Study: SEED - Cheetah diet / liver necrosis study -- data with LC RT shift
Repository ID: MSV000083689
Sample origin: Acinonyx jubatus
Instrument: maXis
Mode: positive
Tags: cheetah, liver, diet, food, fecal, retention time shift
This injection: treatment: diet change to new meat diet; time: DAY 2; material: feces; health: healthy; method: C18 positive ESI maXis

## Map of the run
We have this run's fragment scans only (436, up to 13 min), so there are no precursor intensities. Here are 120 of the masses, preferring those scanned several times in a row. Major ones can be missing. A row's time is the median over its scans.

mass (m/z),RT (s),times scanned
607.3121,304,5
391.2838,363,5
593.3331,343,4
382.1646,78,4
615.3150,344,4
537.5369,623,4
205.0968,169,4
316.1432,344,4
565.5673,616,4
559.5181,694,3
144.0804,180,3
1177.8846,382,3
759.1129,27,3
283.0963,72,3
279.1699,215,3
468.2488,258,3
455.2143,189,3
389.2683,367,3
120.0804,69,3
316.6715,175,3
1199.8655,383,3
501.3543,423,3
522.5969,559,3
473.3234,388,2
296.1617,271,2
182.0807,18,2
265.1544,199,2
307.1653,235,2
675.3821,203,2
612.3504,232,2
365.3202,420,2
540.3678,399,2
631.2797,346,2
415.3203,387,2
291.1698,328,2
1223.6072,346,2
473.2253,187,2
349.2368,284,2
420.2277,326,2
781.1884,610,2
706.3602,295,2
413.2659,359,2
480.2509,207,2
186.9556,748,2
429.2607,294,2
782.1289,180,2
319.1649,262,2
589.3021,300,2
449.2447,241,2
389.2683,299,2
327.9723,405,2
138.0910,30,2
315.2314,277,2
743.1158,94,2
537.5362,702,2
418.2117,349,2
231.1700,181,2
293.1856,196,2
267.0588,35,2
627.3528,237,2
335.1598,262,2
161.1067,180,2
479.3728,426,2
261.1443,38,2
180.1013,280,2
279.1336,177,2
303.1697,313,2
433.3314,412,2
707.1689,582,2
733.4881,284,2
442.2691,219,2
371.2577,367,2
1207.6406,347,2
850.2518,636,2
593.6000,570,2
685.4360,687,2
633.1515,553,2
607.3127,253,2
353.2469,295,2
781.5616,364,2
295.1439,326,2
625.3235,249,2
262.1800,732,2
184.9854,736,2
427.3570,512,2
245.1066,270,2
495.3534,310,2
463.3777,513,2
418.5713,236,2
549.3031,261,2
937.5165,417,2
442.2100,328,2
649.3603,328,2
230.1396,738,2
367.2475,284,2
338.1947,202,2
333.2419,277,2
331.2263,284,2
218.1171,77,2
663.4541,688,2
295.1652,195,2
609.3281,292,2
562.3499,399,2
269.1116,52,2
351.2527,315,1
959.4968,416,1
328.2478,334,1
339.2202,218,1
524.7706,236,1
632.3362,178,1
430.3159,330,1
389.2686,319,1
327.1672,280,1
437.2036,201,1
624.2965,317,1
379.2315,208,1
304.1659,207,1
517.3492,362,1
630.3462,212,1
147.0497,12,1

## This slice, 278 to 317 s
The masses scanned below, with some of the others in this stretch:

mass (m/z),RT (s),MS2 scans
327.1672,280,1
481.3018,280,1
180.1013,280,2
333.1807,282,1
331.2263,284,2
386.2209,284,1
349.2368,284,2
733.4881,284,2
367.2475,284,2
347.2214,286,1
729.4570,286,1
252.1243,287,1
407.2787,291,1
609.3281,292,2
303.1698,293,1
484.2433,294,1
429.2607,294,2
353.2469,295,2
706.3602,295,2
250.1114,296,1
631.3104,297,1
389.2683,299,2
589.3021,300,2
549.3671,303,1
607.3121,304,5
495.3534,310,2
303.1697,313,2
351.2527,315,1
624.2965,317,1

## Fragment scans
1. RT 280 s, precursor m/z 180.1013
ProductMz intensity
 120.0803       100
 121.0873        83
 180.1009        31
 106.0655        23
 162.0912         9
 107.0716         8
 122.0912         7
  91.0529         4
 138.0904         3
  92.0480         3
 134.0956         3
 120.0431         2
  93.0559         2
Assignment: Ion formula probably C10H14NO2+. The call may need more than this one scan.

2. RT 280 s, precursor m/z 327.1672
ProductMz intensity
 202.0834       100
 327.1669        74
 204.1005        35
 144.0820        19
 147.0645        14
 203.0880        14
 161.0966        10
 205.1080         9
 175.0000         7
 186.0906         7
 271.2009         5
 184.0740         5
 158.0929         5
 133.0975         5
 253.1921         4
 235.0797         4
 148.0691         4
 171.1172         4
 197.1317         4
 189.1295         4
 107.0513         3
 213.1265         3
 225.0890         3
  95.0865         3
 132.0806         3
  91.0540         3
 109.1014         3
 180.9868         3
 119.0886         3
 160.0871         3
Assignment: Ion formula probably C17H24N2NaO3+.

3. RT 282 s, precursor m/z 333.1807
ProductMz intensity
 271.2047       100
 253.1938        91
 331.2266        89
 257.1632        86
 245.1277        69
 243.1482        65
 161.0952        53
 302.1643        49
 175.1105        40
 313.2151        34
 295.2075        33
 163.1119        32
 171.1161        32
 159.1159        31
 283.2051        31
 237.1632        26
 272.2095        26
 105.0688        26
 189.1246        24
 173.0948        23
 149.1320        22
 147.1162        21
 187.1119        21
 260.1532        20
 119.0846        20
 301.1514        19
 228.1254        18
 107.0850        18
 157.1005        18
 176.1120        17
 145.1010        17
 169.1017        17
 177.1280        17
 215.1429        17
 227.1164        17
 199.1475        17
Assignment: Likely formula C18H24N2O4 ([M+H]+, ion C18H25N2O4+). This scan alone may not settle the call.

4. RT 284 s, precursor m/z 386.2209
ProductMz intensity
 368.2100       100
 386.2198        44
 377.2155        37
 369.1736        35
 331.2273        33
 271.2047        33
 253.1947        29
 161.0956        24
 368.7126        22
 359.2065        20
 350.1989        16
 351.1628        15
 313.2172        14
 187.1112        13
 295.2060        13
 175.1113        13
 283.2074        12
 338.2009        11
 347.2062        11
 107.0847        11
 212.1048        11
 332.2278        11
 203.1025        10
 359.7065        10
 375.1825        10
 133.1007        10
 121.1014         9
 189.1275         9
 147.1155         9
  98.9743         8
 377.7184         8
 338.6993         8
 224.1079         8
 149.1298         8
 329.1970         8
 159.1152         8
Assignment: Losses from the precursor: H2O to 368.2100, 2 H2O to 350.1989. Low-mass fragments fit 133.1007 C10H13+, 121.1014 C9H13+, 107.0847 C8H11+.

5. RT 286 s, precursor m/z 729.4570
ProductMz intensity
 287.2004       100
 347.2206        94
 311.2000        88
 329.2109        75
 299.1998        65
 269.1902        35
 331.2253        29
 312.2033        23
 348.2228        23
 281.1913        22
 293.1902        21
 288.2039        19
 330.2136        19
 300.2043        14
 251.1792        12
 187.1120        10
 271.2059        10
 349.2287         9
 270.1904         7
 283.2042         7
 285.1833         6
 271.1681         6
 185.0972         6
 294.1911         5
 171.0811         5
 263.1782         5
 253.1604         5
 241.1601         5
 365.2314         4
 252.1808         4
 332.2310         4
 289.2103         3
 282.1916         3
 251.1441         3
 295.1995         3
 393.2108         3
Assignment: Ion formula probably C42H65O10+.

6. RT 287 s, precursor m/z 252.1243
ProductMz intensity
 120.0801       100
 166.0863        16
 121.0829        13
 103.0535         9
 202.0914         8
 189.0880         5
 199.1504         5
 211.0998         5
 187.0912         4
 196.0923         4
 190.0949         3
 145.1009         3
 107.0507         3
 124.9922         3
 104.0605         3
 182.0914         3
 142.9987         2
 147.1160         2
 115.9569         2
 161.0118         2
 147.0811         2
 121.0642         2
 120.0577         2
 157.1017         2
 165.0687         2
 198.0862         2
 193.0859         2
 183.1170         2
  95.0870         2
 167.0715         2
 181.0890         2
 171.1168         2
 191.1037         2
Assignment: Low-mass fragments fit 166.0863 C9H12NO2+, 120.0801 C8H10N+, 103.0535 C8H7+.

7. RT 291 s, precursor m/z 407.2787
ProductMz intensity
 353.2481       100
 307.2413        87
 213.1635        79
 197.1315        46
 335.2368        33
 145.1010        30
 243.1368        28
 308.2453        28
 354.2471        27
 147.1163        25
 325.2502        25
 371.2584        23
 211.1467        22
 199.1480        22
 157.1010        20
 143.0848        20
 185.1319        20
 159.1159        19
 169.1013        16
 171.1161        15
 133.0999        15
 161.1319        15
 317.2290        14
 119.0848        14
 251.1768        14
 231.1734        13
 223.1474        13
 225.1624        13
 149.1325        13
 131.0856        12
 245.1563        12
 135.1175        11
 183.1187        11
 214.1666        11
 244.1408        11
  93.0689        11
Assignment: [M+H]+, C24H38O5, C1(O)CC2CC(O)CCC2(C)C2CC(=O)C3(C)C(C(C)CCC(=O)O)CCC3C12, 3-alpha-7-beta-12-keto [level 2]

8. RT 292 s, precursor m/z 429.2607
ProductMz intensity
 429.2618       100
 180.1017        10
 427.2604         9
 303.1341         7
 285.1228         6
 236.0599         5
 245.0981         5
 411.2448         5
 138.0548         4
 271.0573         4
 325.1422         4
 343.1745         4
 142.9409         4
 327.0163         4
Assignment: Elutes with scan 7, and together they fit one molecule, C24H38O5, as [M+H]+ there and [M+Na]+ here. That would make the ion C24H38NaO5+.

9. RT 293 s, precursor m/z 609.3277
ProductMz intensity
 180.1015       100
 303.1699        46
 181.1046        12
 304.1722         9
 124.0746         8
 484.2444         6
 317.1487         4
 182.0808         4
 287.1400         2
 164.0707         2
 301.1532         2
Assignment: Likely formula C33H44N4O7 ([M+H]+, ion C33H45N4O7+). Likely class: Tetrapyrroles and derivatives.

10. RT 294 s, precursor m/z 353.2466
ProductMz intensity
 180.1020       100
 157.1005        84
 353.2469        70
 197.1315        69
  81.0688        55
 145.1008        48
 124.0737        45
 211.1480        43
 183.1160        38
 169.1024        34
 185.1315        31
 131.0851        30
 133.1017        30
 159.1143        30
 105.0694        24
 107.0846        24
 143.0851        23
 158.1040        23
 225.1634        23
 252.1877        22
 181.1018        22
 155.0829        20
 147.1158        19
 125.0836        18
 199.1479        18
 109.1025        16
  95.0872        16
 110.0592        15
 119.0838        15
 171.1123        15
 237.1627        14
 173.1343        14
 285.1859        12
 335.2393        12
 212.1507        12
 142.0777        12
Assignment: Ion formula C24H33O2+; adduct and structure open.

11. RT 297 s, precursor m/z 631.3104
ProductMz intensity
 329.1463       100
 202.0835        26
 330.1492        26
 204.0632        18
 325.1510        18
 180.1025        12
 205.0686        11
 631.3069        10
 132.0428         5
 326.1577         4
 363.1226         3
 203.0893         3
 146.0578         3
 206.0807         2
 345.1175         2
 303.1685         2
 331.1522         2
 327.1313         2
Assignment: Ion formula probably C33H44N4NaO7+.
Candidates for C33H44N4O7 [M+Na]+, with the chance of each: CCC1=C(C)C(Cc2[nH]c(Cc3[nH]c(CC4NC(=O)C(C)=C4CCO)c(C)c3CCC(=O)O)c(CCC(=O)O)c2C)NC1=O 0.25 | none of these 0.75

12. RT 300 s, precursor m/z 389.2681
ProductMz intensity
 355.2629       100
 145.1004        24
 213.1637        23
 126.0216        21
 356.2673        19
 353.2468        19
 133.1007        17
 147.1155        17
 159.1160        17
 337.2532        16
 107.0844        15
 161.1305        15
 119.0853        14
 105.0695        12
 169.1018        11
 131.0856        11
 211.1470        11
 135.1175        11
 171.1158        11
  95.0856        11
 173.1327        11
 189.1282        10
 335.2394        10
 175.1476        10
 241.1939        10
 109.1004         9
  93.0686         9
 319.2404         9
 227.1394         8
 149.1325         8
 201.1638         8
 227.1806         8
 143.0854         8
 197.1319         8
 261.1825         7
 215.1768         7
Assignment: Ion formula C24H37O4+; adduct and structure open. Likely class: Steroids and steroid derivatives.

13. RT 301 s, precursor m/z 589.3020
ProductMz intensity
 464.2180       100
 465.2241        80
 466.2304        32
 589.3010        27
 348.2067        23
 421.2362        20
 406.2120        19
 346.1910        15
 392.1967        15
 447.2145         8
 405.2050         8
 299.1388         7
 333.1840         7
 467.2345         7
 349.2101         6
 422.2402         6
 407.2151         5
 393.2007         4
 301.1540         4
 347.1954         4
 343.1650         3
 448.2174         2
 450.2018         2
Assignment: Likely formula C33H40N4O6 ([M+H]+, ion C33H41N4O6+). Likely class: Tetrapyrroles and derivatives.
Candidates for C33H40N4O6 [M+H]+, with the chance of each: CC=C1C(=CC2=NC(=Cc3[nH]c(CC4NC(=O)C(CC)=C4C)c(C)c3CCC(=O)O)C(CCC(=O)O)=C2C)NC(=O)C1C (in silico) 0.13 | none of these 0.87

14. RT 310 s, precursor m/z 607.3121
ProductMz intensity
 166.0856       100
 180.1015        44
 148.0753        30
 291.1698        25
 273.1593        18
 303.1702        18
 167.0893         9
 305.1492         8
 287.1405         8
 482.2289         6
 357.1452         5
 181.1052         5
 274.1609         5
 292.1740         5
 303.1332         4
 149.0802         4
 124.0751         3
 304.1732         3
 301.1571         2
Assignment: Likely formula C33H42N4O7 ([M+H]+, ion C33H43N4O7+).

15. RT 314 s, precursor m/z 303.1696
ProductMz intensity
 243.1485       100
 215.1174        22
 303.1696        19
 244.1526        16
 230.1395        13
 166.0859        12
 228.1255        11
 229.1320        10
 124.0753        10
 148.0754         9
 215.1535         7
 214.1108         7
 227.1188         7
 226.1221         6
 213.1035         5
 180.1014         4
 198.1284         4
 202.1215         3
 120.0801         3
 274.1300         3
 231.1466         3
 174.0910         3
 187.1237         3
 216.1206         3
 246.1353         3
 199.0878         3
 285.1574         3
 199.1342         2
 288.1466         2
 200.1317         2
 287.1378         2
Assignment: [M+H]+ of C17H22N2O3; a weak lead is CCC1=C(C)C(=O)NC1=Cc1[nH]c(C)c(CCC(=O)O)c1C or something close to it. Likely class: Tetrapyrroles and derivatives.
Candidates for C17H22N2O3 [M+H]+, with the chance of each: CCC1=C(C)C(=O)NC1=Cc1[nH]c(C)c(CCC(=O)O)c1C 0.10 | CCC1=C(CC)C(=Cc2[nH]cc(CCC(=O)O)c2C)NC1=O 0.04 | CCC1=C(C)C(=O)NC1=Cc1cc(C)c(CCCC(=O)O)[nH]1 0.03 | none of these 0.83

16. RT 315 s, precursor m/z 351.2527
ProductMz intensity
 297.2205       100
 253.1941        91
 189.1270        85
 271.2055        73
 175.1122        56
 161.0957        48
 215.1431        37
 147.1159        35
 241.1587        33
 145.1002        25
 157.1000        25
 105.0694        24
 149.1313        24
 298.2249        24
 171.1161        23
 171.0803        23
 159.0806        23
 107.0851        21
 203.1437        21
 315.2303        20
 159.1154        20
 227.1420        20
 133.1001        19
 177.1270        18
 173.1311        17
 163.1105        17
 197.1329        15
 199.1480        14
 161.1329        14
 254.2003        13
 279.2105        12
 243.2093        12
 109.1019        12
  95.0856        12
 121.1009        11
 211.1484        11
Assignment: Tentatively Pregnanetriolone, CC(O)C1(O)CCC2C3CCC4CC(O)CCC4(C)C3C(=O)CC21C (C21H34O4, [M+H]+).
Candidates for C21H34O4 [M+H]+, with the chance of each: Pregnanetriolone, CC(O)C1(O)CCC2C3CCC4CC(O)CCC4(C)C3C(=O)CC21C 0.51 | CC(O)C1C(O)CC2C3CCC4CC(O)CCC4(C)C3C(=O)CC21C 0.11 | CC(O)C1CCC2C3CCC4CC(O)CC(O)C4(C)C3C(=O)CC12C 0.04 | none of these 0.34

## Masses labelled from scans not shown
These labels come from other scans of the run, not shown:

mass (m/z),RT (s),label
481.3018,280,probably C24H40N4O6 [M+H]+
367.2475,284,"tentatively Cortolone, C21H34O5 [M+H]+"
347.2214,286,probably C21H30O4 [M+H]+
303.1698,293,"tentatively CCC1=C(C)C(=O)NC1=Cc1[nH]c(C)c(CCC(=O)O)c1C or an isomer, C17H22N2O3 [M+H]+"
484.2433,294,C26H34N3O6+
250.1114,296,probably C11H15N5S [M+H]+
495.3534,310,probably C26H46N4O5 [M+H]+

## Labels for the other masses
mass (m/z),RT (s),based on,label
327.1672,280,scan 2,tentatively C17H24N2NaO3+
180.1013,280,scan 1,tentatively C10H14NO2+
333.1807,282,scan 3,probably C18H24N2O4 [M+H]+
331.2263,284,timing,probably [M+H-2H2O]+ of the molecule that gives 367.2475 (tentatively Cortolone)
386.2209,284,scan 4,unknown
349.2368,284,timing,probably [M+H-H2O]+ of the molecule that gives 367.2475 (tentatively Cortolone)
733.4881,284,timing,probably [2M+H]+ of the molecule that gives 367.2475 (tentatively Cortolone)
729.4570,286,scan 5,tentatively C42H65O10+
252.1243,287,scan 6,unknown
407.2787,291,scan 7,"putatively 3-alpha-7-beta-12-keto, C24H38O5 [M+H]+"
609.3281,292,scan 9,probably C33H44N4O7 [M+H]+
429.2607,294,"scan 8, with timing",probably [M+Na]+ of the molecule that gives 407.2787 (putatively 3-alpha-7-beta-12-keto)
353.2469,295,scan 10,C24H33O2+
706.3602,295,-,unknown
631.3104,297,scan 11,tentatively C33H44N4NaO7+
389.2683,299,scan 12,C24H37O4+
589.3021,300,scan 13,probably C33H40N4O6 [M+H]+
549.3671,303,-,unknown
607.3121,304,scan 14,probably C33H42N4O7 [M+H]+
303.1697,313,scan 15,"tentatively CCC1=C(C)C(=O)NC1=Cc1[nH]c(C)c(CCC(=O)O)c1C or an isomer, C17H22N2O3 [M+H]+"
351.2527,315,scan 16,"tentatively Pregnanetriolone, C21H34O4 [M+H]+"
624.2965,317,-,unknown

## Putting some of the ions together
- At 284 s, 4 masses probably come from one molecule, tentatively Cortolone (C21H34O5): 367.2475 [M+H]+, 349.2368 [M+H-H2O]+, 331.2263 [M+H-2H2O]+ and 733.4881 [2M+H]+.
- At 291 s, 2 masses probably come from one molecule, putatively 3-alpha-7-beta-12-keto (C24H38O5): 407.2787 [M+H]+ and 429.2607 [M+Na]+.